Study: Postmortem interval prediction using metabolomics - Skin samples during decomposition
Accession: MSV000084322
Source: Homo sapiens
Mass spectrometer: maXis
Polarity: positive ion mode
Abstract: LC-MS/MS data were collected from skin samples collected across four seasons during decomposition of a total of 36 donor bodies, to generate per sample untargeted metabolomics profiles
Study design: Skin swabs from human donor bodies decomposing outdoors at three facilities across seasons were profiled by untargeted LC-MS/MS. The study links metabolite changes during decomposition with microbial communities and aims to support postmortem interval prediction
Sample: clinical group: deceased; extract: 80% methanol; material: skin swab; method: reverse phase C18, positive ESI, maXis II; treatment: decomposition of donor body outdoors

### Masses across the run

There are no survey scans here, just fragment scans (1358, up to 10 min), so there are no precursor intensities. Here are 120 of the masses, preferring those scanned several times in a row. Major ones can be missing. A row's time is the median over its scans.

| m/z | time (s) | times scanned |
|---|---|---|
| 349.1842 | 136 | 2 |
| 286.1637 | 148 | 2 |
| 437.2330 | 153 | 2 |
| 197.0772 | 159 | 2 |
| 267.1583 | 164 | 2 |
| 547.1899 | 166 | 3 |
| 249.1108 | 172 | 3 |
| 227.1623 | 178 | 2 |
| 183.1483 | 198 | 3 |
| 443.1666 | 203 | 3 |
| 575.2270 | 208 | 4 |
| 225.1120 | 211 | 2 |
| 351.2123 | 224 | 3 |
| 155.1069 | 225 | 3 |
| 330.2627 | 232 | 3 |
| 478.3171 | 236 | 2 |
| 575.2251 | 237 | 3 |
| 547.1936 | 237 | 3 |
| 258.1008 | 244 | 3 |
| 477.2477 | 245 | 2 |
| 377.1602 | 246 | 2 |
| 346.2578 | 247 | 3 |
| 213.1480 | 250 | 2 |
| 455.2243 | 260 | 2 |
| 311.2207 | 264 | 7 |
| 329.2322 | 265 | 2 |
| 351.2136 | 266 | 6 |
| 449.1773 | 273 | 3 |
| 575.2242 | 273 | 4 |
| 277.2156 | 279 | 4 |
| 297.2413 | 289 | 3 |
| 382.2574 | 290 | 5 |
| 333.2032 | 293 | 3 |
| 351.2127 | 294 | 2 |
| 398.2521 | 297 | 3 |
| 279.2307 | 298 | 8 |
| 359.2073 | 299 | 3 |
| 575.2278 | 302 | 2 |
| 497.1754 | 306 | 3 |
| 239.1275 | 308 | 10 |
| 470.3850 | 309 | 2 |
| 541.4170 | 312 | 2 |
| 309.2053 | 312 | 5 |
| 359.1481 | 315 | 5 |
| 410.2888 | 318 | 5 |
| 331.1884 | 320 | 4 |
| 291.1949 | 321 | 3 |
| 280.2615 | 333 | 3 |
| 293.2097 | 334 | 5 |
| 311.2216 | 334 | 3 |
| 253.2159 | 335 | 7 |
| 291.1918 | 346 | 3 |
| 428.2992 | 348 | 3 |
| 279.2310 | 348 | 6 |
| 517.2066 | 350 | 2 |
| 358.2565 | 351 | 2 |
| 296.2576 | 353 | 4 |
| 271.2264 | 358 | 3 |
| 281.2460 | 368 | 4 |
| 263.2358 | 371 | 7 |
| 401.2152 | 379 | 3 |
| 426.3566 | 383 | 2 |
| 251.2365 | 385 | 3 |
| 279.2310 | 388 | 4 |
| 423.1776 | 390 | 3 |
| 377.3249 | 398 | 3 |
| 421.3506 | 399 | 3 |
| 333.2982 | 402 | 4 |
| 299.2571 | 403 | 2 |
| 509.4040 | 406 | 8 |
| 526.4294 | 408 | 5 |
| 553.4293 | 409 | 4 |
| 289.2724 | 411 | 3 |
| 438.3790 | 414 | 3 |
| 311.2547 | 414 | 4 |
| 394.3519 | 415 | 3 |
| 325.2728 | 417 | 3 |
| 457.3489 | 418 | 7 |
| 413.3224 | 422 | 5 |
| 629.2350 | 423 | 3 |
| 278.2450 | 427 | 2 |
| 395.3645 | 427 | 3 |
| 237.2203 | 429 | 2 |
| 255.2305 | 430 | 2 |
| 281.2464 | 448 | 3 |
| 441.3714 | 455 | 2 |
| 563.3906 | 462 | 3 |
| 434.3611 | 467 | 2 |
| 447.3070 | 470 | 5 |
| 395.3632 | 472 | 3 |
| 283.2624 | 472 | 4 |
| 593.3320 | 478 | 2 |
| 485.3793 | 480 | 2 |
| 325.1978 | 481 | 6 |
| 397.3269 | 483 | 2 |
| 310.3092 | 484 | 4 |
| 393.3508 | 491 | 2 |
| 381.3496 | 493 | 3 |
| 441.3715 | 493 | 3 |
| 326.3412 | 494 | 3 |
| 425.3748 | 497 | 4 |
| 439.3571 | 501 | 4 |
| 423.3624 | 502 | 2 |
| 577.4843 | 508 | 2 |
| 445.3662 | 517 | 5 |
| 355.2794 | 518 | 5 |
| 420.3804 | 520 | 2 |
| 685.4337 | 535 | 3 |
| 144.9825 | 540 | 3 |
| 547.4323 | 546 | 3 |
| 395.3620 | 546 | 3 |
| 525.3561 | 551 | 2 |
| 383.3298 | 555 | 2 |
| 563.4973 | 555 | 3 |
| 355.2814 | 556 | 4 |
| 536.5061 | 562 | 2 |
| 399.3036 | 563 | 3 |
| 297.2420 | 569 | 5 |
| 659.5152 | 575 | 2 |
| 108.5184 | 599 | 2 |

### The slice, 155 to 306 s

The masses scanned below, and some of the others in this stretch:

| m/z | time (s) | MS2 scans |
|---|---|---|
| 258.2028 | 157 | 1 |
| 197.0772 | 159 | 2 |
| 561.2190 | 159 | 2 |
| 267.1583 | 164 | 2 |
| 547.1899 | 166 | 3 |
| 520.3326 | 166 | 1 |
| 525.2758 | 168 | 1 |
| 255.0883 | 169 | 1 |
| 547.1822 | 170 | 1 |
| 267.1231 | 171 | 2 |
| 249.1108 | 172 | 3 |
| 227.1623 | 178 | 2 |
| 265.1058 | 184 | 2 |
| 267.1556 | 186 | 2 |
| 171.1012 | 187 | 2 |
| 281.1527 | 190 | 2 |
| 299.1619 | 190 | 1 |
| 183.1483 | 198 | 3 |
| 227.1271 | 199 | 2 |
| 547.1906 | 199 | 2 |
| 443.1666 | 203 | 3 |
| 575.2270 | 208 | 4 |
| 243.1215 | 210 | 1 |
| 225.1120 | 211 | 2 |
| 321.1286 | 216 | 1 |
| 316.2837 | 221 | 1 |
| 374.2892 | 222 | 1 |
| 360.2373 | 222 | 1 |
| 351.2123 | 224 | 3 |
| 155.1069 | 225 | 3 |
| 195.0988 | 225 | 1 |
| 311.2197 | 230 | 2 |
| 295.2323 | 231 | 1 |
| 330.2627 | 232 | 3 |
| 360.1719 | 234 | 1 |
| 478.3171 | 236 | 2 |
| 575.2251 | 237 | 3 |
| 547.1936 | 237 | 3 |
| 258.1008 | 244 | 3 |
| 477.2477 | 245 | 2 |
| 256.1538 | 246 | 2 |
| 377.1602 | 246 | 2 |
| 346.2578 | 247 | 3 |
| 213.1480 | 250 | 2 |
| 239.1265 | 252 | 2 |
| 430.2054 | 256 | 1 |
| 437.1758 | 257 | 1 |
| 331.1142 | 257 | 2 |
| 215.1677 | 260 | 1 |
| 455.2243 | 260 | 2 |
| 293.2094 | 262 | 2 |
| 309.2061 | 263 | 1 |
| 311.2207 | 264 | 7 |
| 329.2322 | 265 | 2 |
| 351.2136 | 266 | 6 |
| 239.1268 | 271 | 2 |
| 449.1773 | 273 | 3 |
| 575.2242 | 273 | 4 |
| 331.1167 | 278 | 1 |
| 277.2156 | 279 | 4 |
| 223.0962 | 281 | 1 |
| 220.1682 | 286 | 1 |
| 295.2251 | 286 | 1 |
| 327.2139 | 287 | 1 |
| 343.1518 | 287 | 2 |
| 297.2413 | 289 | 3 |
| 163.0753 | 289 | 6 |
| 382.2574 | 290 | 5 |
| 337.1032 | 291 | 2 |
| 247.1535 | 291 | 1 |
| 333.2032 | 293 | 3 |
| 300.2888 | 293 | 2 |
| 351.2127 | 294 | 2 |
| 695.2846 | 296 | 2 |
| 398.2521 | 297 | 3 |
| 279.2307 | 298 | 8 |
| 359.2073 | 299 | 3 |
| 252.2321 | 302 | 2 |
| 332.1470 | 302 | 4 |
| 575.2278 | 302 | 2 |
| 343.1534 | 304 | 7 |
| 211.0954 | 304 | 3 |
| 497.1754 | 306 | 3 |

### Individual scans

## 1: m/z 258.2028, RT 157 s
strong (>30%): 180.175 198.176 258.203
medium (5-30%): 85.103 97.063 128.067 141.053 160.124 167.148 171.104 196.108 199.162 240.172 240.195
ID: Neutral losses: H2O to 240.195. Small ions: 85.103 C6H13+. No formula scored well. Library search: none.

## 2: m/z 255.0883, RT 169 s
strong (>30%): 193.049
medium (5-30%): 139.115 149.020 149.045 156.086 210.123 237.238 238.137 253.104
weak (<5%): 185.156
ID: C12H15O6+; most likely C12H14O6 as [M+H]+. No structure assigned. This scan alone may not settle the call. Confidence 0.84.
Peaks:
  m/z 149.045 C5H9O5+
  m/z 193.049 C10H9O4+ (loss of C2H6O2)
Candidates for C12H14O6 [M+H]+, with the chance of each:
  Bis(2-Hydroxyethyl) terephthalate, O=C(OCCO)c1ccc(C(=O)OCCO)cc1 0.13
  4-[2-(2-hydroxyethoxy)ethoxycarbonyl]benzoic acid, O=C(O)c1ccc(C(=O)OCCOCCO)cc1 0.05
  bis(2-hydroxyethyl) benzene-1,2-dicarboxylate, O=C(OCCO)c1ccccc1C(=O)OCCO 0.04
  bis(1-hydroxyethyl) benzene-1,2-dicarboxylate, CC(O)OC(=O)c1ccccc1C(=O)OC(C)O 0.03
  not listed 0.75

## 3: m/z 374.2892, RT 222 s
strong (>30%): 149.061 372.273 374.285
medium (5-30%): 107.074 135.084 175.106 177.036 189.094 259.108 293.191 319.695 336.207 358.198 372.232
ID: Ranked ion formulas (unconfirmed): C20H40NO5+ 0.09. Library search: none.

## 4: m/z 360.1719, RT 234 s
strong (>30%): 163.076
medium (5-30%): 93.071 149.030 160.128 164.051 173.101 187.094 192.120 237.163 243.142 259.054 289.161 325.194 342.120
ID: Small ions: 93.071 C7H9+. Ranked ion formulas (unconfirmed): C19H26N3O2S+ 0.14. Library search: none.

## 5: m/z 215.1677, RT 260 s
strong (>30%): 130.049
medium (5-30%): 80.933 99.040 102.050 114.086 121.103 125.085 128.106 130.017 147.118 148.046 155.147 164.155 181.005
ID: Neutral losses: C2H4O2 to 155.147. No formula scored well. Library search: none.

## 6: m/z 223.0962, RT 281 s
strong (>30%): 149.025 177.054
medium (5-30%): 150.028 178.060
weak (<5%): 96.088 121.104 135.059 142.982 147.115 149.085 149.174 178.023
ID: [M+H]+ of C12H14O4: Diethyl phthalate, CCOC(=O)c1ccccc1C(=O)OCC. Confidence 0.95.
Peaks:
  m/z 149.025 C8H5O3+ (loss of C4H10O)
  m/z 177.054 C10H9O3+ (loss of C2H6O)
Candidates for C12H14O4 [M+H]+, with the chance of each:
  Diethyl phthalate, CCOC(=O)c1ccccc1C(=O)OCC 0.95
  not listed 0.05

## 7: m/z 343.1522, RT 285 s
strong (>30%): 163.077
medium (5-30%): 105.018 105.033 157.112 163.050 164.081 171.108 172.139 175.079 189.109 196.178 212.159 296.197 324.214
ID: [M+H]+ of C20H22O5; a weak lead is Di(propylene glycol) dibenzoate, CC(COCC(C)OC(=O)c1ccccc1)OC(=O)c1ccccc1 or something close to it. Confidence 0.63.
Peaks:
  m/z 105.018 C3H5O4+
  m/z 105.033 C7H5O+
  m/z 163.077 C10H11O2+
Candidates for C20H22O5 [M+H]+, with the chance of each:
  Di(propylene glycol) dibenzoate, CC(COCC(C)OC(=O)c1ccccc1)OC(=O)c1ccccc1 0.43
  not listed 0.57

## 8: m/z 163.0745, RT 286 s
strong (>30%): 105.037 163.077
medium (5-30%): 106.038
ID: Ion formula probably C10H11O2+. This scan alone may not settle the call.

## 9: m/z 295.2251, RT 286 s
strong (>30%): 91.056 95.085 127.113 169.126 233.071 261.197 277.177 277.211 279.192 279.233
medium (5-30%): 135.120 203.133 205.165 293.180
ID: Small ions: 127.113 C8H15O+. No formula scored well. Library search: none.

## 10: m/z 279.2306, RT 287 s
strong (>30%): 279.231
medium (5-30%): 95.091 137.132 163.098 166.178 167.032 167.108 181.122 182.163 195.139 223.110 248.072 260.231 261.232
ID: Tentatively the lipid FA 18:3 (C18H30O2, [M+H]+).

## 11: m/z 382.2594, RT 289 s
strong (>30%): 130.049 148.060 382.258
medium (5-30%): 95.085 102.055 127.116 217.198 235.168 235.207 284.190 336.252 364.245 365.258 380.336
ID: C21H36NO5+; most likely C21H35NO5 as [M+H]+. No structure assigned. Confidence 0.89.
Peaks:
  m/z 95.085 C7H11+
  m/z 102.055 C4H8NO2+
  m/z 130.049 C5H8NO3+
  m/z 148.060 C5H10NO4+
  m/z 235.168 C15H23O2+
  m/z 235.207 C16H27O+
  m/z 336.252 C20H34NO3+ (loss of CH2O2)
  m/z 364.245 C21H34NO4+ (loss of H2O)
  m/z 382.258 C21H36NO5+ (precursor)

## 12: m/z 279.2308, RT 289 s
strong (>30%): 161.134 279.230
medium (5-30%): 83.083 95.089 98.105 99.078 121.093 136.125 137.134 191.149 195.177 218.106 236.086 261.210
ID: Ion formula probably C18H31O2+.

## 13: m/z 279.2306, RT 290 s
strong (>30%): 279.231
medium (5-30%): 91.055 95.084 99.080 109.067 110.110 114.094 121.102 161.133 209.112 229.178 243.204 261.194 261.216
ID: Ion formula probably C18H31O2+.

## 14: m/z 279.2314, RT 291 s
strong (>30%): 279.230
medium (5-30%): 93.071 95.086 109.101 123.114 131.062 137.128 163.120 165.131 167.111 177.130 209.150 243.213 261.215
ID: Composition C18H31O2+; not identified further. This scan alone may not settle the call.

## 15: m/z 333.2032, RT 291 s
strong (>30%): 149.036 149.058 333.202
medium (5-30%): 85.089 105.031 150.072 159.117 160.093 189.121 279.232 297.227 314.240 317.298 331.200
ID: Ion formula probably C20H29O4+. This scan alone may not settle the call. Some main peaks are unassigned, so the spectrum may be mixed.

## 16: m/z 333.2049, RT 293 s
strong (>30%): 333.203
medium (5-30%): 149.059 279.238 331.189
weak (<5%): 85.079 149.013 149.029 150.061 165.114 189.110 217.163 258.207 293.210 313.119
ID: Ion formula probably C20H29O4+.

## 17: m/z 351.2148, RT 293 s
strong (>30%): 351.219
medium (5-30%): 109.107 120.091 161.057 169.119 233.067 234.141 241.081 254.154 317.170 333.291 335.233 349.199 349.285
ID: Ion formula probably C20H31O5+. This scan alone may not settle the call.

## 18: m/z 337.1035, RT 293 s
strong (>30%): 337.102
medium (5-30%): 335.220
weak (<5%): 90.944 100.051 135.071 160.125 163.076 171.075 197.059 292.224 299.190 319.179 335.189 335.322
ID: Ion formula probably C18H18NaO5+. Another ion of the same compound would help confirm this.

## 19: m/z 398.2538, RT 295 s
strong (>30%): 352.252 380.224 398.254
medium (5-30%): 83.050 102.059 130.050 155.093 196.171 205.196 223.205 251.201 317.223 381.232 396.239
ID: Neutral losses: CH2O2 to 352.252. No formula scored well. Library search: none.

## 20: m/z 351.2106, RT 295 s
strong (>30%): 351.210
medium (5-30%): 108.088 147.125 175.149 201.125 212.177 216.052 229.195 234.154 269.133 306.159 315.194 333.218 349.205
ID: Small ions: 147.125 C5H15N4O+. No formula scored well. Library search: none.

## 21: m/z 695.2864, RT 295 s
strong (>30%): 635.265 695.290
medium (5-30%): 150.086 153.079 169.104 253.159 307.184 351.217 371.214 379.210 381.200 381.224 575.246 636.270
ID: Ion formula probably C32H48NaO15+. Confidence 0.57.
Peaks:
  m/z 381.200 C22H30NaO4+
  m/z 635.265 C30H44NaO13+ (loss of C2H4O2)
  m/z 695.290 C32H48NaO15+ (precursor)

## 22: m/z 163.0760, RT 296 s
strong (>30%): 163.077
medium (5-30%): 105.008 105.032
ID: C10H11O2+; most likely C10H10O2 as [M+H]+. No structure assigned. This scan alone may not settle the call. Confidence 0.81.
Peaks:
  m/z 105.032 C7H5O+ (loss of C3H6O)
  m/z 163.077 C10H11O2+ (precursor)
Candidates for C10H10O2 [M+H]+, with the chance of each:
  Benzoylacetone, CC(=O)CC(=O)c1ccccc1 0.24
  1-(7-methoxycyclohepta-1,3,4,6-tetraen-1-yl)ethanone, COC1=CC=C=CC=C1C(C)=O 0.16
  Allyl benzoate, C=CCOC(=O)c1ccccc1 0.10
  not listed 0.50

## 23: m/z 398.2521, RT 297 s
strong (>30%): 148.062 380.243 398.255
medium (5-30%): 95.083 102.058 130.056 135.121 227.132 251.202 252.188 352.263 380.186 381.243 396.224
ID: Ion formula probably C21H36NO6+.

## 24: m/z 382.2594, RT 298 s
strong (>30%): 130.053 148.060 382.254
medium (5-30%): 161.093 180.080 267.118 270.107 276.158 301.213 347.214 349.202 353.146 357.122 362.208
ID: No formula scored well. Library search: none.

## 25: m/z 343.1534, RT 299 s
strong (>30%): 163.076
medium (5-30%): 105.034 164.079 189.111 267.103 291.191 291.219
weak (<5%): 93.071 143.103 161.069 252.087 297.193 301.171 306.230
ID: [M+H]+ of C20H22O5, probably Di(propylene glycol) dibenzoate, CC(COCC(C)OC(=O)c1ccccc1)OC(=O)c1ccccc1. Confidence 0.80.
Peaks:
  m/z 105.034 C7H5O+ benzoyl
  m/z 163.076 C10H11O2+ (*CC(C)OC(=O)c1ccccc1)
  m/z 189.111 C9H17O4+
  m/z 267.103 C17H15O3+ (loss of C3H8O2)
Candidates for C20H22O5 [M+H]+, with the chance of each:
  Di(propylene glycol) dibenzoate, CC(COCC(C)OC(=O)c1ccccc1)OC(=O)c1ccccc1 0.80
  2-(2-benzoyloxypropoxy)propyl benzoate, CC(COC(=O)c1ccccc1)OCC(C)OC(=O)c1ccccc1 0.12
  not listed 0.08

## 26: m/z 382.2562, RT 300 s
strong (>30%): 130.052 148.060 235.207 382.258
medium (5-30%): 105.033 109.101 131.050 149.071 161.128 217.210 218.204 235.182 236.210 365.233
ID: Ion formula probably C21H36NO5+. This scan alone may not settle the call.

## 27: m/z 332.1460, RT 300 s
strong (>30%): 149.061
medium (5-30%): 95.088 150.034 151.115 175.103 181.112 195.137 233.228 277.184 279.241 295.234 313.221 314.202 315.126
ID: Ion formula probably C18H22NO5+. This scan alone may not settle the call. Confidence 0.89.
Peaks:
  m/z 149.061 C9H9O2+
  m/z 195.137 C12H19O2+
  m/z 315.126 C18H19O5+ (loss of NH3)

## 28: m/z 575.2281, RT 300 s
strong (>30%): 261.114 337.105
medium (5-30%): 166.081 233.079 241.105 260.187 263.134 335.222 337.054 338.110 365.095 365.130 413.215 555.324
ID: C31H36NaO9+; most likely C31H36O9 as [M+Na]+. No structure assigned. This scan alone may not settle the call. Confidence 0.72.
Peaks:
  m/z 261.114 C15H17O4+

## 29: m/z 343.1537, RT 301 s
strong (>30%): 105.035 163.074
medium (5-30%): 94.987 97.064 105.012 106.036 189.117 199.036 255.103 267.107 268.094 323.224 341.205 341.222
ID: Composition C20H23O5+; not identified further. This scan alone may not settle the call. Some main peaks are unassigned, so the spectrum may be mixed.

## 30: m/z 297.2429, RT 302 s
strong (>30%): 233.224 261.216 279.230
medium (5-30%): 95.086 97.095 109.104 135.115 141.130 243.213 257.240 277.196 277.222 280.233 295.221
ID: Ion formula probably C18H33O3+. Some main peaks are unassigned, so the spectrum may be mixed.

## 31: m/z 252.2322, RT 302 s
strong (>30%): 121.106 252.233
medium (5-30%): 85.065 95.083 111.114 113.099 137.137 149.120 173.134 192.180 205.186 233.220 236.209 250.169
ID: Ion formula probably C16H30NO+. This scan alone may not settle the call. Some main peaks are unassigned, so the spectrum may be mixed.

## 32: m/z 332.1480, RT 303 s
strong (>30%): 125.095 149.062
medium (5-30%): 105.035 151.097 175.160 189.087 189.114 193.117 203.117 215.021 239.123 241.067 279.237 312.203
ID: Ion formula probably C18H22NO5+. Some main peaks are unassigned, so the spectrum may be mixed.

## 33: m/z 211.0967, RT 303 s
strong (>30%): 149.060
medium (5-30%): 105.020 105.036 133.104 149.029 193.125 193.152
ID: [M+H]+ of C11H14O4, probably 2-(2-Hydroxyethoxy)ethyl benzoate, O=C(OCCOCCO)c1ccccc1. This scan alone may not settle the call. Confidence 0.77.
Peaks:
  m/z 105.020 C3H5O4+
  m/z 149.060 C9H9O2+ (*CCOC(=O)c1ccccc1)
Candidates for C11H14O4 [M+H]+, with the chance of each:
  2-(2-Hydroxyethoxy)ethyl benzoate, O=C(OCCOCCO)c1ccccc1 0.77
  not listed 0.23

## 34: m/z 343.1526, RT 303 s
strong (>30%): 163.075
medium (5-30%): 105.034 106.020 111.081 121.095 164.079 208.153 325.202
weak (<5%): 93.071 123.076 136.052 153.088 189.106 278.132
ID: Tentatively Di(propylene glycol) dibenzoate, CC(COCC(C)OC(=O)c1ccccc1)OC(=O)c1ccccc1 (C20H22O5, [M+H]+). Confidence 0.57.
Peaks:
  m/z 93.071 C7H9+
  m/z 105.034 C7H5O+
  m/z 111.081 C7H11O+
  m/z 163.075 C10H11O2+
Candidates for C20H22O5 [M+H]+, with the chance of each:
  Di(propylene glycol) dibenzoate, CC(COCC(C)OC(=O)c1ccccc1)OC(=O)c1ccccc1 0.57
  2-(2-benzoyloxypropoxy)propyl benzoate, CC(COC(=O)c1ccccc1)OCC(C)OC(=O)c1ccccc1 0.08
  3-(3-benzoyloxypropoxy)propyl benzoate, O=C(OCCCOCCCOC(=O)c1ccccc1)c1ccccc1 0.06
  not listed 0.29

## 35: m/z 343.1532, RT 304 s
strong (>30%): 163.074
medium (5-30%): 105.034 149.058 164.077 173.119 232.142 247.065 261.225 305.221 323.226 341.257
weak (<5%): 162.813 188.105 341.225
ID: Tentatively Di(propylene glycol) dibenzoate, CC(COCC(C)OC(=O)c1ccccc1)OC(=O)c1ccccc1 (C20H22O5, [M+H]+). Confidence 0.54.
Peaks:
  m/z 105.034 C7H5O+
  m/z 163.074 C10H11O2+
  m/z 173.119 C9H17O3+
Candidates for C20H22O5 [M+H]+, with the chance of each:
  Di(propylene glycol) dibenzoate, CC(COCC(C)OC(=O)c1ccccc1)OC(=O)c1ccccc1 0.54
  3-(3-benzoyloxypropoxy)propyl benzoate, O=C(OCCCOCCCOC(=O)c1ccccc1)c1ccccc1 0.05
  2-(2-benzoyloxypropoxy)propyl benzoate, CC(COC(=O)c1ccccc1)OCC(C)OC(=O)c1ccccc1 0.03
  not listed 0.38

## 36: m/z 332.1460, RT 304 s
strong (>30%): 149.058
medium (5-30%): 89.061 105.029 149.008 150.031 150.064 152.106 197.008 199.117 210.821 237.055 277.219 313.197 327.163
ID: Ion formula probably C18H22NO5+. This scan alone may not settle the call. Confidence 0.90.
Peaks:
  m/z 149.058 C9H9O2+
  m/z 152.106 C9H14NO+
  m/z 237.055 C15H9O3+

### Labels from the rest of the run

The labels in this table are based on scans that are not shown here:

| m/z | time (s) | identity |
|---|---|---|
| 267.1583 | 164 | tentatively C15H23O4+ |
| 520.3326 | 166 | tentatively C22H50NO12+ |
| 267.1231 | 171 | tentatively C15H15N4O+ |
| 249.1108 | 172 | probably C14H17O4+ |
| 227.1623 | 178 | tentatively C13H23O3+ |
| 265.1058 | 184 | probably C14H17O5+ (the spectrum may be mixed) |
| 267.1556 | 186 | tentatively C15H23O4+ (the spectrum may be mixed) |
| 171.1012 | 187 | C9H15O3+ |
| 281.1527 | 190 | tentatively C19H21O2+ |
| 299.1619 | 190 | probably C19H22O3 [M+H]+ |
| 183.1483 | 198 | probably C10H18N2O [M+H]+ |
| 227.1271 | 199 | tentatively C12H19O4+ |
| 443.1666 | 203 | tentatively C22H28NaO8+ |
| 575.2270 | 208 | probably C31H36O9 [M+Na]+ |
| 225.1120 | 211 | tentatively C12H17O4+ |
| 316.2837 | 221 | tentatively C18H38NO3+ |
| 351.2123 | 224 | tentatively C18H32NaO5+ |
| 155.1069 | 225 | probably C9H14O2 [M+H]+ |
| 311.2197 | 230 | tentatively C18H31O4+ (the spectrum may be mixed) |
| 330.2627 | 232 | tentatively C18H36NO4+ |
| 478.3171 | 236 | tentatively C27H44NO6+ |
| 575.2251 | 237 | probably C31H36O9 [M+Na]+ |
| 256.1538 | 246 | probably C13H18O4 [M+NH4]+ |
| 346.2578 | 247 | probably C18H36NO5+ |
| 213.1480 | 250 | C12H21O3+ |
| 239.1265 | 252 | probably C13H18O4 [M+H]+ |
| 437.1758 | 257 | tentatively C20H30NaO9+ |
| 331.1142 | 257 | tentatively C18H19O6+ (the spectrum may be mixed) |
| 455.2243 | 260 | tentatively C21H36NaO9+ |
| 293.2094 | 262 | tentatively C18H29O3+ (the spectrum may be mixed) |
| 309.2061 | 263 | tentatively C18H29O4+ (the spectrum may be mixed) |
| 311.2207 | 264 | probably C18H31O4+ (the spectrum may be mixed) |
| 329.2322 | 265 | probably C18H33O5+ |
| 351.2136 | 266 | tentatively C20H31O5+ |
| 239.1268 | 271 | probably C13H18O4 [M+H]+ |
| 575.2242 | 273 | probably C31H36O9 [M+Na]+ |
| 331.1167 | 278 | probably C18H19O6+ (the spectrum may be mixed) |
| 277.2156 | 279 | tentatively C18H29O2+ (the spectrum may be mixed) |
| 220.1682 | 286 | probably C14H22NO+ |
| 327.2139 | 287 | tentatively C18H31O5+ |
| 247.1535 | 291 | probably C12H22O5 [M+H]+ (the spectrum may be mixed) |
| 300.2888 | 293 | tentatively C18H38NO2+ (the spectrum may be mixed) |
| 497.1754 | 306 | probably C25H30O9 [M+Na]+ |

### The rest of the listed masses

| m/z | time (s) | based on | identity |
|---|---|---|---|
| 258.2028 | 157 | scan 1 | unknown |
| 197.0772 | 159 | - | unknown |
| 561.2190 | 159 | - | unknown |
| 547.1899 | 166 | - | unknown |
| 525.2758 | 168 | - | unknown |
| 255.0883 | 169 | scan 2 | probably C12H14O6 [M+H]+ |
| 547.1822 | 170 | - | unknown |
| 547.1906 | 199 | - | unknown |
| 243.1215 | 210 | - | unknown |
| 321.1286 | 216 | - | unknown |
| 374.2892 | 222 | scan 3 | unknown |
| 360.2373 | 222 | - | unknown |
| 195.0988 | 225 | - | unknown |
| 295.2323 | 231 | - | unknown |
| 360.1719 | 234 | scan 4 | unknown |
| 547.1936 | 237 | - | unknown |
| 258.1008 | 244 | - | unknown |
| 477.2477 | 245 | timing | probably [2M+H]+ of the molecule that gives 256.1538 (C13H18O4) |
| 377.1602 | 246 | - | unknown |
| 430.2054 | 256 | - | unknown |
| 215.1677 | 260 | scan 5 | unknown |
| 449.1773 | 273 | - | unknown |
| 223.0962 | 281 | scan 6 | Diethyl phthalate, C12H14O4 [M+H]+, usually a lab contaminant |
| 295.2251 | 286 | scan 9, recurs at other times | unknown (perhaps background, or a peak's tail) |
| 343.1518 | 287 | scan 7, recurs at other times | tentatively Di(propylene glycol) dibenzoate or an isomer, C20H22O5 [M+H]+, usually a lab contaminant (perhaps background, or a peak's tail) |
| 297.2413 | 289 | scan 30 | tentatively C18H33O3+ (the spectrum may be mixed) |
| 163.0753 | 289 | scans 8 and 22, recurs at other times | probably C10H10O2 [M+H]+ (perhaps background, or a peak's tail) |
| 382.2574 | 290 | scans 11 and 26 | probably C21H35NO5 [M+H]+ |
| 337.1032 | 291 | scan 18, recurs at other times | tentatively C18H18NaO5+ (perhaps background, or a peak's tail) |
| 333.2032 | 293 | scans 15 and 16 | tentatively C20H29O4+ (the spectrum may be mixed) |
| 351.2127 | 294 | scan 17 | tentatively C20H31O5+ |
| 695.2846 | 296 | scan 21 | tentatively C32H48NaO15+ |
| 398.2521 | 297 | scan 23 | tentatively C21H36NO6+ |
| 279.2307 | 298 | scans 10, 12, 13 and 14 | tentatively FA 18:3, C18H30O2 [M+H]+ |
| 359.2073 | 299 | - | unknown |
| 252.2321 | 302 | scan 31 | tentatively C16H30NO+ (the spectrum may be mixed) |
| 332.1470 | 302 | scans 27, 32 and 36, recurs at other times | tentatively C18H22NO5+ (perhaps background, or a peak's tail) |
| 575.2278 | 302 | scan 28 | probably C31H36O9 [M+Na]+ |
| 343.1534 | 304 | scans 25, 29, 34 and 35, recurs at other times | likely Di(propylene glycol) dibenzoate, C20H22O5 [M+H]+, usually a lab contaminant (perhaps background, or a peak's tail) |
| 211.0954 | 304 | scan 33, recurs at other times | likely 2-(2-Hydroxyethoxy)ethyl benzoate, C11H14O4 [M+H]+, usually a lab contaminant (perhaps background, or a peak's tail) |

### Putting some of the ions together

- At 246 s, 2 masses probably come from one molecule, C13H18O4: 256.1538 [M+NH4]+ and 477.2477 [2M+H]+.